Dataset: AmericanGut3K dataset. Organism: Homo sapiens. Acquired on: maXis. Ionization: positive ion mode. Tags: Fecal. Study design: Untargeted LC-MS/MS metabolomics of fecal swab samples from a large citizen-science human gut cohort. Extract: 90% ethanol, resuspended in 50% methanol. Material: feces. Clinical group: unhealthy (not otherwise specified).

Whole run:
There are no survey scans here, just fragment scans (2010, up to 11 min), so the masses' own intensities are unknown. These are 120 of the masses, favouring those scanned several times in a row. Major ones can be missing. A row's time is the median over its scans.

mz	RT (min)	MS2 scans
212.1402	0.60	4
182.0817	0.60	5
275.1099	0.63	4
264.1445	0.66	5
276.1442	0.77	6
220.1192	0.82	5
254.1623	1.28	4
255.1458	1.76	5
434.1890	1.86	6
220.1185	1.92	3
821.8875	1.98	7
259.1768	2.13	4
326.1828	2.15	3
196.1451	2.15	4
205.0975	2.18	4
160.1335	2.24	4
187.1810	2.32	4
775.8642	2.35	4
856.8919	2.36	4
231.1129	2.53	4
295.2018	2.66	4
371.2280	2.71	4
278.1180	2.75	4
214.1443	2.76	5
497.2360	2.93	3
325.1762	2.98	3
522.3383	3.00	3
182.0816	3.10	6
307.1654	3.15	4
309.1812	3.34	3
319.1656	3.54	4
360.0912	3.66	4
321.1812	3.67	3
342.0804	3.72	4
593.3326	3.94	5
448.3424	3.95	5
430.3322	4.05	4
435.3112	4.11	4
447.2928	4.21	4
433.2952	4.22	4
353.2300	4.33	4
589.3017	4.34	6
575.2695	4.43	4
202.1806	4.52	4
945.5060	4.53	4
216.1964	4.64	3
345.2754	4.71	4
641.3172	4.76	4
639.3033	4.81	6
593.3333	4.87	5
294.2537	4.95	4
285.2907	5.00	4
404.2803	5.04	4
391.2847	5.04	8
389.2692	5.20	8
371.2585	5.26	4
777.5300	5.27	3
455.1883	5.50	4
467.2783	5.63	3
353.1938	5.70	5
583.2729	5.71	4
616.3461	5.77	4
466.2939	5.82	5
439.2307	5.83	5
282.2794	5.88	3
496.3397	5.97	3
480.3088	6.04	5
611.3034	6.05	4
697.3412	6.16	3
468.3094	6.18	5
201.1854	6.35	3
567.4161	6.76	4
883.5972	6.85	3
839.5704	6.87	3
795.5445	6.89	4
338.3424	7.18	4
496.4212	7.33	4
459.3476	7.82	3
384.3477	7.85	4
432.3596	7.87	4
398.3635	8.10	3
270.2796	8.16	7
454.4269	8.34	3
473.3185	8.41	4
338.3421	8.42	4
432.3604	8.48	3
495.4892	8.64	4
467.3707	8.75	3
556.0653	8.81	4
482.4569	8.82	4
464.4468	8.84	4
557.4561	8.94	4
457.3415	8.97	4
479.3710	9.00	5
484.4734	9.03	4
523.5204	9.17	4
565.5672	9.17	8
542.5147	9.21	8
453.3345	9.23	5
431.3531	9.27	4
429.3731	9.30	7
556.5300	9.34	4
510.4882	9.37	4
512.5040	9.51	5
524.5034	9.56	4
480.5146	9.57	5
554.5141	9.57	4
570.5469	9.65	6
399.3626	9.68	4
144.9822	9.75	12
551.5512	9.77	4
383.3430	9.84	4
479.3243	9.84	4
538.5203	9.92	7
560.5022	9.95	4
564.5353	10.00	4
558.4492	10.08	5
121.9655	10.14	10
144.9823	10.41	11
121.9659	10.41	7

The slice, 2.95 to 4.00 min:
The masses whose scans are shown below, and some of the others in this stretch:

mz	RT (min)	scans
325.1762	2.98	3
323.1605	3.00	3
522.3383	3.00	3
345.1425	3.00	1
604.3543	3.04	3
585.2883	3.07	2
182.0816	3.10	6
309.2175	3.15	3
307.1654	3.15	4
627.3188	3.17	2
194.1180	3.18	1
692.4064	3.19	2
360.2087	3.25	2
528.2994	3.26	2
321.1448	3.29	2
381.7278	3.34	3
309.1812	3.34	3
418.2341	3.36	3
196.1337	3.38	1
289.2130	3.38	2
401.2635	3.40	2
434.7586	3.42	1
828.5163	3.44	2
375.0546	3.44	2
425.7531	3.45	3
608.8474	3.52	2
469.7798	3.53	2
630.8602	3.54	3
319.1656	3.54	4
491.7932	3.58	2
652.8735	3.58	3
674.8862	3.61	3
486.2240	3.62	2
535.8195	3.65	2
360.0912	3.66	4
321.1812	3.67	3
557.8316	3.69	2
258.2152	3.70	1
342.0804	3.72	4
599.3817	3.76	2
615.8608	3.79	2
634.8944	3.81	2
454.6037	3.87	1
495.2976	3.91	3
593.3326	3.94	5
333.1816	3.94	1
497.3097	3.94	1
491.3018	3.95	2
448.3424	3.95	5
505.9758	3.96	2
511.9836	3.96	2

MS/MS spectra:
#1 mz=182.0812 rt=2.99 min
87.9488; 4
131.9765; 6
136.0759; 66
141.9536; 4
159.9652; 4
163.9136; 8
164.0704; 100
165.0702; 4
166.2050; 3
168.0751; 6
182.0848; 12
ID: Ion C9H12NO3+, likely [M+H]+ of C9H11NO3; structure open.
Peak assignments:
164.0704: C9H10NO2+ loss of H2O
136.0759: C8H10NO+ loss of CH2O2

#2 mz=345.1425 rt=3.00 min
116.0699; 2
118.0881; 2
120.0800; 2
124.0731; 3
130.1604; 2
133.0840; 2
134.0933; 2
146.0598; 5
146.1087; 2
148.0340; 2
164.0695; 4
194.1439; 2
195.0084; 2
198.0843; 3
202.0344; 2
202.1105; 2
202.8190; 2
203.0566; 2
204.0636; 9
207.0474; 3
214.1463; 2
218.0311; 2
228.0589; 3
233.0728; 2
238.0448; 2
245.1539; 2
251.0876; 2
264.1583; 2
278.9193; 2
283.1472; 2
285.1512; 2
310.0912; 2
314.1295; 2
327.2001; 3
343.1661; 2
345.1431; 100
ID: Ion formula probably C16H22N2NaO5+.

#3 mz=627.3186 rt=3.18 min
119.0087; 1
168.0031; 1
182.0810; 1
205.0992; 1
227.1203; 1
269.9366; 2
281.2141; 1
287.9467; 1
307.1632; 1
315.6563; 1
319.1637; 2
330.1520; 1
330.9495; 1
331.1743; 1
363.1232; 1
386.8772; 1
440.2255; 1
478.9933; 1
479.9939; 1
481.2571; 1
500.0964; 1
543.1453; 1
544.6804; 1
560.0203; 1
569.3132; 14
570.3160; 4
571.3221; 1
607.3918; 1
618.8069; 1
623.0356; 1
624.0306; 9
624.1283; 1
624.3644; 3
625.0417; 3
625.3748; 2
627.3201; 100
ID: Ion formula probably C36H43N4O6+.

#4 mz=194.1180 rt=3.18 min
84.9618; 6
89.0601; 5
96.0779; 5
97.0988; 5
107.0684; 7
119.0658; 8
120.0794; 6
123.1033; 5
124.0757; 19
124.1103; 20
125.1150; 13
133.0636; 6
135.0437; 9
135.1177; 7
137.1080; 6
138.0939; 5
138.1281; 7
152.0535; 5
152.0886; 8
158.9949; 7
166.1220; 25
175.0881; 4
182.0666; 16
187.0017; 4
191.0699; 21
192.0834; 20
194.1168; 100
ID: The ion is C11H16NO2+.

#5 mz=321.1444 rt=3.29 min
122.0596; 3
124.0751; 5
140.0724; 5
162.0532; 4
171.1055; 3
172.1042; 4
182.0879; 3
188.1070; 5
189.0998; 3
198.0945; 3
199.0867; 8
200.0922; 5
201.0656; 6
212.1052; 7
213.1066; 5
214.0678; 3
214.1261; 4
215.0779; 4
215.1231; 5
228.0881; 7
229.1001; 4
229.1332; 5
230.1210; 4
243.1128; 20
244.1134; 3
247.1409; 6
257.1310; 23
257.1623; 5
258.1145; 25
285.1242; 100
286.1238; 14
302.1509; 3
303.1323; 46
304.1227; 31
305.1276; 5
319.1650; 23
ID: Ion C16H21N2O5+, likely [M+H]+ of C16H20N2O5; structure open.

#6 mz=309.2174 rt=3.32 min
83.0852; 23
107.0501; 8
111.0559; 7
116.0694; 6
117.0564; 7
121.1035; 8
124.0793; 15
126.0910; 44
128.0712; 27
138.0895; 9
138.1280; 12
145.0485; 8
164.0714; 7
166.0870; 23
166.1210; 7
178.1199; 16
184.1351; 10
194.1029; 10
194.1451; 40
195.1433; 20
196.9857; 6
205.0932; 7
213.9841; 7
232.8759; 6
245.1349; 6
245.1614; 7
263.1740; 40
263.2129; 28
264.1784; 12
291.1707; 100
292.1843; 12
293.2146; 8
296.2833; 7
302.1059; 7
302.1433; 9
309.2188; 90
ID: Ion formula probably C17H29N2O3+. A better scan would help confirm this.

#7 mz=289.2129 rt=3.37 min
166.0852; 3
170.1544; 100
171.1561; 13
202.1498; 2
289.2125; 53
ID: By mass alone: 170.1544 C10H20NO+. Formula candidates: C14H29N2O4+ 0.08. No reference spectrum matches.

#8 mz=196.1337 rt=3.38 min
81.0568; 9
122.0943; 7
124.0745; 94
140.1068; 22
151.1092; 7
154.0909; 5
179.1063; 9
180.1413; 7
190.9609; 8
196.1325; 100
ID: Ion formula probably C11H18NO2+.

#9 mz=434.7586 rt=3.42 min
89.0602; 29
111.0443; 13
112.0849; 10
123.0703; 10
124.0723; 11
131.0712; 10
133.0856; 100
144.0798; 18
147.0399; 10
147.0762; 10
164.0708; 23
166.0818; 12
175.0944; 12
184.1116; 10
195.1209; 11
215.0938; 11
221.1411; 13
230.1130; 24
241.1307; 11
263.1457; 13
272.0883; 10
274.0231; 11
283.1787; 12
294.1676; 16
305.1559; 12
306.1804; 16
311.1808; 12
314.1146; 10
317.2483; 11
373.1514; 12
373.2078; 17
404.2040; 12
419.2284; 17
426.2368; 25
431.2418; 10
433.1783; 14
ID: By mass alone: 147.0762 C5H11N2O3+, 133.0856 C6H13O3+, 111.0443 C6H7O2+, 89.0602 C4H9O2+. Possible markers: 133.0856 (polyethylene glycol unit), 89.0602 (polyethylene glycol unit). No confident formula. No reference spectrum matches.

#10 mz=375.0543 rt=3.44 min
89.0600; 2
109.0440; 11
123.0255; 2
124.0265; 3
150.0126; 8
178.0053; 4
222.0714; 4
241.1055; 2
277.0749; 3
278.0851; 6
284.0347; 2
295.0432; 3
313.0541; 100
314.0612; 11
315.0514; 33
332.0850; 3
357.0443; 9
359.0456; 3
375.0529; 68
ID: Ion C18H13ClFN2O4+, likely [M+H]+ of C18H12ClFN2O4; structure open.
Chance of each structure for C18H12ClFN2O4 [M+H]+:
O=C(c1ccccc1F)c1cc(Cl)ccc1-n1c(C(=O)O)cnc1CO (in silico) 14%
O=C(O)C(C(=O)O)C1=Nc2ccc(Cl)cc2C(c2ccccc2F)=NC1 3%
none of these 83%
Peak assignments:
375.0529: C18H13ClFN2O4+ (precursor)
357.0443: C18H11ClFN2O3+ loss of H2O
314.0612: C17H12ClFN2O+•
313.0541: C17H11ClFN2O+ loss of CH2O3
178.0053: C9H5ClNO+ loss of C9H8FNO3
150.0126: C5H6ClFNO+
109.0440: C7H6F+

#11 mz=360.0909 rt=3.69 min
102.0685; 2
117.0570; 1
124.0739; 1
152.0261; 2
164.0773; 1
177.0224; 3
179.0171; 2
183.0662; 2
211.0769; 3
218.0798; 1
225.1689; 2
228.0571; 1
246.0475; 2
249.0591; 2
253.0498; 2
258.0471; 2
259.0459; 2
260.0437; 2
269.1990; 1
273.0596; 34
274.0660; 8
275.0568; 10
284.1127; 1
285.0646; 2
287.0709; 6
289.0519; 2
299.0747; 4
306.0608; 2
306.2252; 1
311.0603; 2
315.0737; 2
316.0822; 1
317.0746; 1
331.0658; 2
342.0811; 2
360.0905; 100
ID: Formula candidates: C17H16FN3O3P+ 0.58. The first would be C17H15FN3O3P as [M+H]+. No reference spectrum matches.

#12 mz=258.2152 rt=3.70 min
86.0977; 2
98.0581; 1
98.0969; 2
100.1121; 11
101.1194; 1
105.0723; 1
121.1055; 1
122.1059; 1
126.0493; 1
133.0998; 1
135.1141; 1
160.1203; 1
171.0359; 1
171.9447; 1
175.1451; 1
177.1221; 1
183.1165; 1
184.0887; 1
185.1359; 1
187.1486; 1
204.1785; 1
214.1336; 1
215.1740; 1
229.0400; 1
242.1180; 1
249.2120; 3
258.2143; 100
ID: No confident formula. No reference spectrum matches.

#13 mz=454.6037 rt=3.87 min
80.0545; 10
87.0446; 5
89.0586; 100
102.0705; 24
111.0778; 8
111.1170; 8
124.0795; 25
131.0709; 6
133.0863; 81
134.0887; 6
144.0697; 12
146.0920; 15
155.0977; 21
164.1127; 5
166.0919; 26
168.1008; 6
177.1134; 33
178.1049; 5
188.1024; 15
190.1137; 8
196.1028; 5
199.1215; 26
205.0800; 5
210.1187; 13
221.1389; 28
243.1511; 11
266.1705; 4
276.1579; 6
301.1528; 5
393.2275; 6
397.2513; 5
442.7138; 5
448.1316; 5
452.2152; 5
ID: By mass alone: 146.0920 C5H12N3O2+, 133.0863 C6H13O3+, 131.0709 C6H11O3+, 111.1170 C8H15+, 87.0446 C4H7O2+. Possible markers: 133.0863 (polyethylene glycol unit). No confident formula. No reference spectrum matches.

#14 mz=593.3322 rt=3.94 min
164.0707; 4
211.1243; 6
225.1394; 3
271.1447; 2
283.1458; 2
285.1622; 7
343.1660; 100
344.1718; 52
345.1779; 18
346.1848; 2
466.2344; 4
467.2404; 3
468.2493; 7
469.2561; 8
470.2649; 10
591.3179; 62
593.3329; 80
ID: Ion C33H45N4O6+, likely [M+H]+ of C33H44N4O6; structure open.
Chance of each structure for C33H44N4O6 [M+H]+:
CCC1=C(C)C(=O)NC1CC1=NC(=Cc2[nH]c(CC3NC(=O)C(CC)C3C)c(C)c2CCC(=O)O)C(CCC(=O)O)=C1C (in silico) 12%
CCC=C(C)C(Cc1[nH]c(C=C2N=C(CC3NC(=O)C(C)=C3CC)C(C)=C2CCC(=O)O)c(CCC(=O)O)c1C)NC=O 4%
none of these 84%
Peak assignments:
593.3329: C33H45N4O6+ (precursor)
470.2649: C26H36N3O5+ loss of C7H9NO
468.2493: C26H34N3O5+ loss of C7H11NO
466.2344: C26H32N3O5+ loss of C7H13NO
344.1718: C19H24N2O4+•
343.1660: C19H23N2O4+

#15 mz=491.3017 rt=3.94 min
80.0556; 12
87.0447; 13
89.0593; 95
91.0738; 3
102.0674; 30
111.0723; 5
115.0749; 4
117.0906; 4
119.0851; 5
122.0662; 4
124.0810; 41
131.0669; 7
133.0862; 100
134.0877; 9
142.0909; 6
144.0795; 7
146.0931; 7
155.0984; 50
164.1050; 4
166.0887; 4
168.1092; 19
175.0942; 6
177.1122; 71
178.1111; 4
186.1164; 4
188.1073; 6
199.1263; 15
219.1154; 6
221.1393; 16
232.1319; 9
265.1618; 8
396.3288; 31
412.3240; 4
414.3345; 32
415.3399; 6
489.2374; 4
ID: Ion formula probably C28H43O7+. A better scan would help confirm this.
Peak assignments:
119.0851: C9H11+
117.0906: C6H13O2+
115.0749: C6H11O2+
87.0447: C4H7O2+

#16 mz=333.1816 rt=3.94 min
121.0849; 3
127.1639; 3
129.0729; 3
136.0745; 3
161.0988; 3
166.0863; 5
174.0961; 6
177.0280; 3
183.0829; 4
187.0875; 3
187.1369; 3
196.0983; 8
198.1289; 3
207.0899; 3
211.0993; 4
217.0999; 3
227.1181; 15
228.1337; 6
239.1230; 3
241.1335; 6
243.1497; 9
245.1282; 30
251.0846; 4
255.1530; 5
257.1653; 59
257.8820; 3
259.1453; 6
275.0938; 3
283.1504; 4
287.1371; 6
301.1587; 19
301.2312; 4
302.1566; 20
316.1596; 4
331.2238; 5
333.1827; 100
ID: Ion C18H25N2O4+, likely [M+H]+ of C18H24N2O4; structure open.
Peak assignments:
333.1827: C18H25N2O4+ (precursor)
257.1653: C16H21N2O+ loss of C2H4O3
245.1282: C14H17N2O2+ loss of C4H8O2
243.1497: C15H19N2O+ loss of C3H6O3
241.1335: C15H17N2O+ loss of C3H8O3
227.1181: C14H15N2O+ loss of C4H10O3
187.0875: C11H11N2O+ loss of C7H14O3
166.0863: C9H12NO2+ loss of C9H13NO2
121.0849: C5H13O3+

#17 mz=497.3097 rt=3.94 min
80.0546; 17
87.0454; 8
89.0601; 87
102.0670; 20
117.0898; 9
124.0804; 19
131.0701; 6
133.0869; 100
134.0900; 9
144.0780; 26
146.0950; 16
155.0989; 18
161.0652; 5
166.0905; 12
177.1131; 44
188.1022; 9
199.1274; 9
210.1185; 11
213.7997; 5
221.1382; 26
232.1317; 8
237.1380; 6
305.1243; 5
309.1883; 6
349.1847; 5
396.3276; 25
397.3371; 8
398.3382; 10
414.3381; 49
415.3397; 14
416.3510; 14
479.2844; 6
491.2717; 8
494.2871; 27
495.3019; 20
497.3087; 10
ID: Ion formula probably C27H45O8+. A better scan would help confirm this.

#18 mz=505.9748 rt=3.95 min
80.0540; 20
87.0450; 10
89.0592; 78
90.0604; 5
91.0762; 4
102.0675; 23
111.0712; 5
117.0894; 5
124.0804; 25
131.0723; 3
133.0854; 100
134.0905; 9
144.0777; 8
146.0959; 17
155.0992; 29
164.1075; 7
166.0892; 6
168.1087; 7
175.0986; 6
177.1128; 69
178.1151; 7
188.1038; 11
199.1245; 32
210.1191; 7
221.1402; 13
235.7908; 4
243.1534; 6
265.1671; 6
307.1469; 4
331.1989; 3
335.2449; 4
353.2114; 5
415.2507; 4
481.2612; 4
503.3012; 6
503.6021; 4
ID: By mass alone: 164.1075 C10H14NO+, 146.0959 C10H12N+, 89.0592 C4H9O2+. Possible markers: 89.0592 (polyethylene glycol unit). No confident formula. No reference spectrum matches.

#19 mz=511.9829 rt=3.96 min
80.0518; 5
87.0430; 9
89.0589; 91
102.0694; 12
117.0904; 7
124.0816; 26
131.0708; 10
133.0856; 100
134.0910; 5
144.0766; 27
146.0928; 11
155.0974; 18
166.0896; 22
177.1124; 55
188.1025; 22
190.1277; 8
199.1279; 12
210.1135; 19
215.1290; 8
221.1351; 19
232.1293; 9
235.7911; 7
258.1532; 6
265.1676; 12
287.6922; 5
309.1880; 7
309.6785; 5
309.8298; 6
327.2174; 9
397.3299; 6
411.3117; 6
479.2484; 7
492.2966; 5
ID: By mass alone: 144.0766 C5H10N3O2+, 133.0856 C6H13O3+, 131.0708 C6H11O3+. Possible markers: 133.0856 (polyethylene glycol unit). No confident formula. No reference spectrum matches.

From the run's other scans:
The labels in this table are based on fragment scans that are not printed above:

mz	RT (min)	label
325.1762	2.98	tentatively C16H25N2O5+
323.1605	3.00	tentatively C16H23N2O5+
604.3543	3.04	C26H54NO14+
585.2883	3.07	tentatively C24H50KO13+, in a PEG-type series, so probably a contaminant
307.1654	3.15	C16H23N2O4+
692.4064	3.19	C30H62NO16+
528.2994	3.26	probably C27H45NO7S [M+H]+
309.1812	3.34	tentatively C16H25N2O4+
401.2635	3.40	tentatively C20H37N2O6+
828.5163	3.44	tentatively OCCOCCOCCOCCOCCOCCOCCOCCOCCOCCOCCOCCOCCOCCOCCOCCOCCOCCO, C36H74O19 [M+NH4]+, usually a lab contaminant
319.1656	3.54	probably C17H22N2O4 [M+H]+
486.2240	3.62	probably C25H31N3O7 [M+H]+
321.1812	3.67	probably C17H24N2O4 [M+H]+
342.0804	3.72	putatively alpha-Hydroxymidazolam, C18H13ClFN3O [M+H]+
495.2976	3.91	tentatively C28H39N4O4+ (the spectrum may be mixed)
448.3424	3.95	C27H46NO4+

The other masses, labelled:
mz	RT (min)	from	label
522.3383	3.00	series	likely an ethoxylated polymer, in a series 44.026 Da apart in neutral mass
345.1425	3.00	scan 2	tentatively C16H22N2NaO5+
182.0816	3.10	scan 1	probably C9H11NO3 [M+H]+
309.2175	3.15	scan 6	tentatively C17H29N2O3+
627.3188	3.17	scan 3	tentatively C36H43N4O6+
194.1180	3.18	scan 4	probably C11H16NO2+
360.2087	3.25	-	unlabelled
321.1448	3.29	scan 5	probably C16H20N2O5 [M+H]+
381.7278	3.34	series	likely an ethoxylated polymer, in a series 44.026 Da apart in neutral mass
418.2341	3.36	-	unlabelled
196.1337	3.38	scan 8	tentatively C11H18NO2+
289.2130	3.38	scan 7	unlabelled
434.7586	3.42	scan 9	unlabelled
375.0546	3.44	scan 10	probably C18H12ClFN2O4 [M+H]+
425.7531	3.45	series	likely an ethoxylated polymer, in a series 44.026 Da apart in neutral mass
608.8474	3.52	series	likely an ethoxylated polymer, in a series 44.026 Da apart in neutral mass
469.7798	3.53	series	likely an ethoxylated polymer, in a series 44.026 Da apart in neutral mass
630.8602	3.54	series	likely an ethoxylated polymer, in a series 44.026 Da apart in neutral mass
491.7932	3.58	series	likely an ethoxylated polymer, in a series 44.026 Da apart in neutral mass
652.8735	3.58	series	likely an ethoxylated polymer, in a series 44.026 Da apart in neutral mass
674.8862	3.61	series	likely an ethoxylated polymer, in a series 44.026 Da apart in neutral mass
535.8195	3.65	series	likely an ethoxylated polymer, in a series 44.026 Da apart in neutral mass
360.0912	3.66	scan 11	unlabelled
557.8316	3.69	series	likely an ethoxylated polymer, in a series 44.026 Da apart in neutral mass
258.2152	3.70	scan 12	unlabelled
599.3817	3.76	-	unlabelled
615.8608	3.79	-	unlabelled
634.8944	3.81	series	likely an ethoxylated polymer, in a series 44.026 Da apart in neutral mass
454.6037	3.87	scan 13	unlabelled
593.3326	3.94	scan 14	probably C33H44N4O6 [M+H]+
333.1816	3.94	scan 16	probably C18H24N2O4 [M+H]+
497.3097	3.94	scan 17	tentatively C27H45O8+, in a PEG-type series, so probably a contaminant
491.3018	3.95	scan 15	tentatively C28H43O7+, in a PEG-type series, so probably a contaminant
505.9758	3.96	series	likely an ethoxylated polymer, in a series 44.026 Da apart in neutral mass
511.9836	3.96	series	likely an ethoxylated polymer, in a series 44.026 Da apart in neutral mass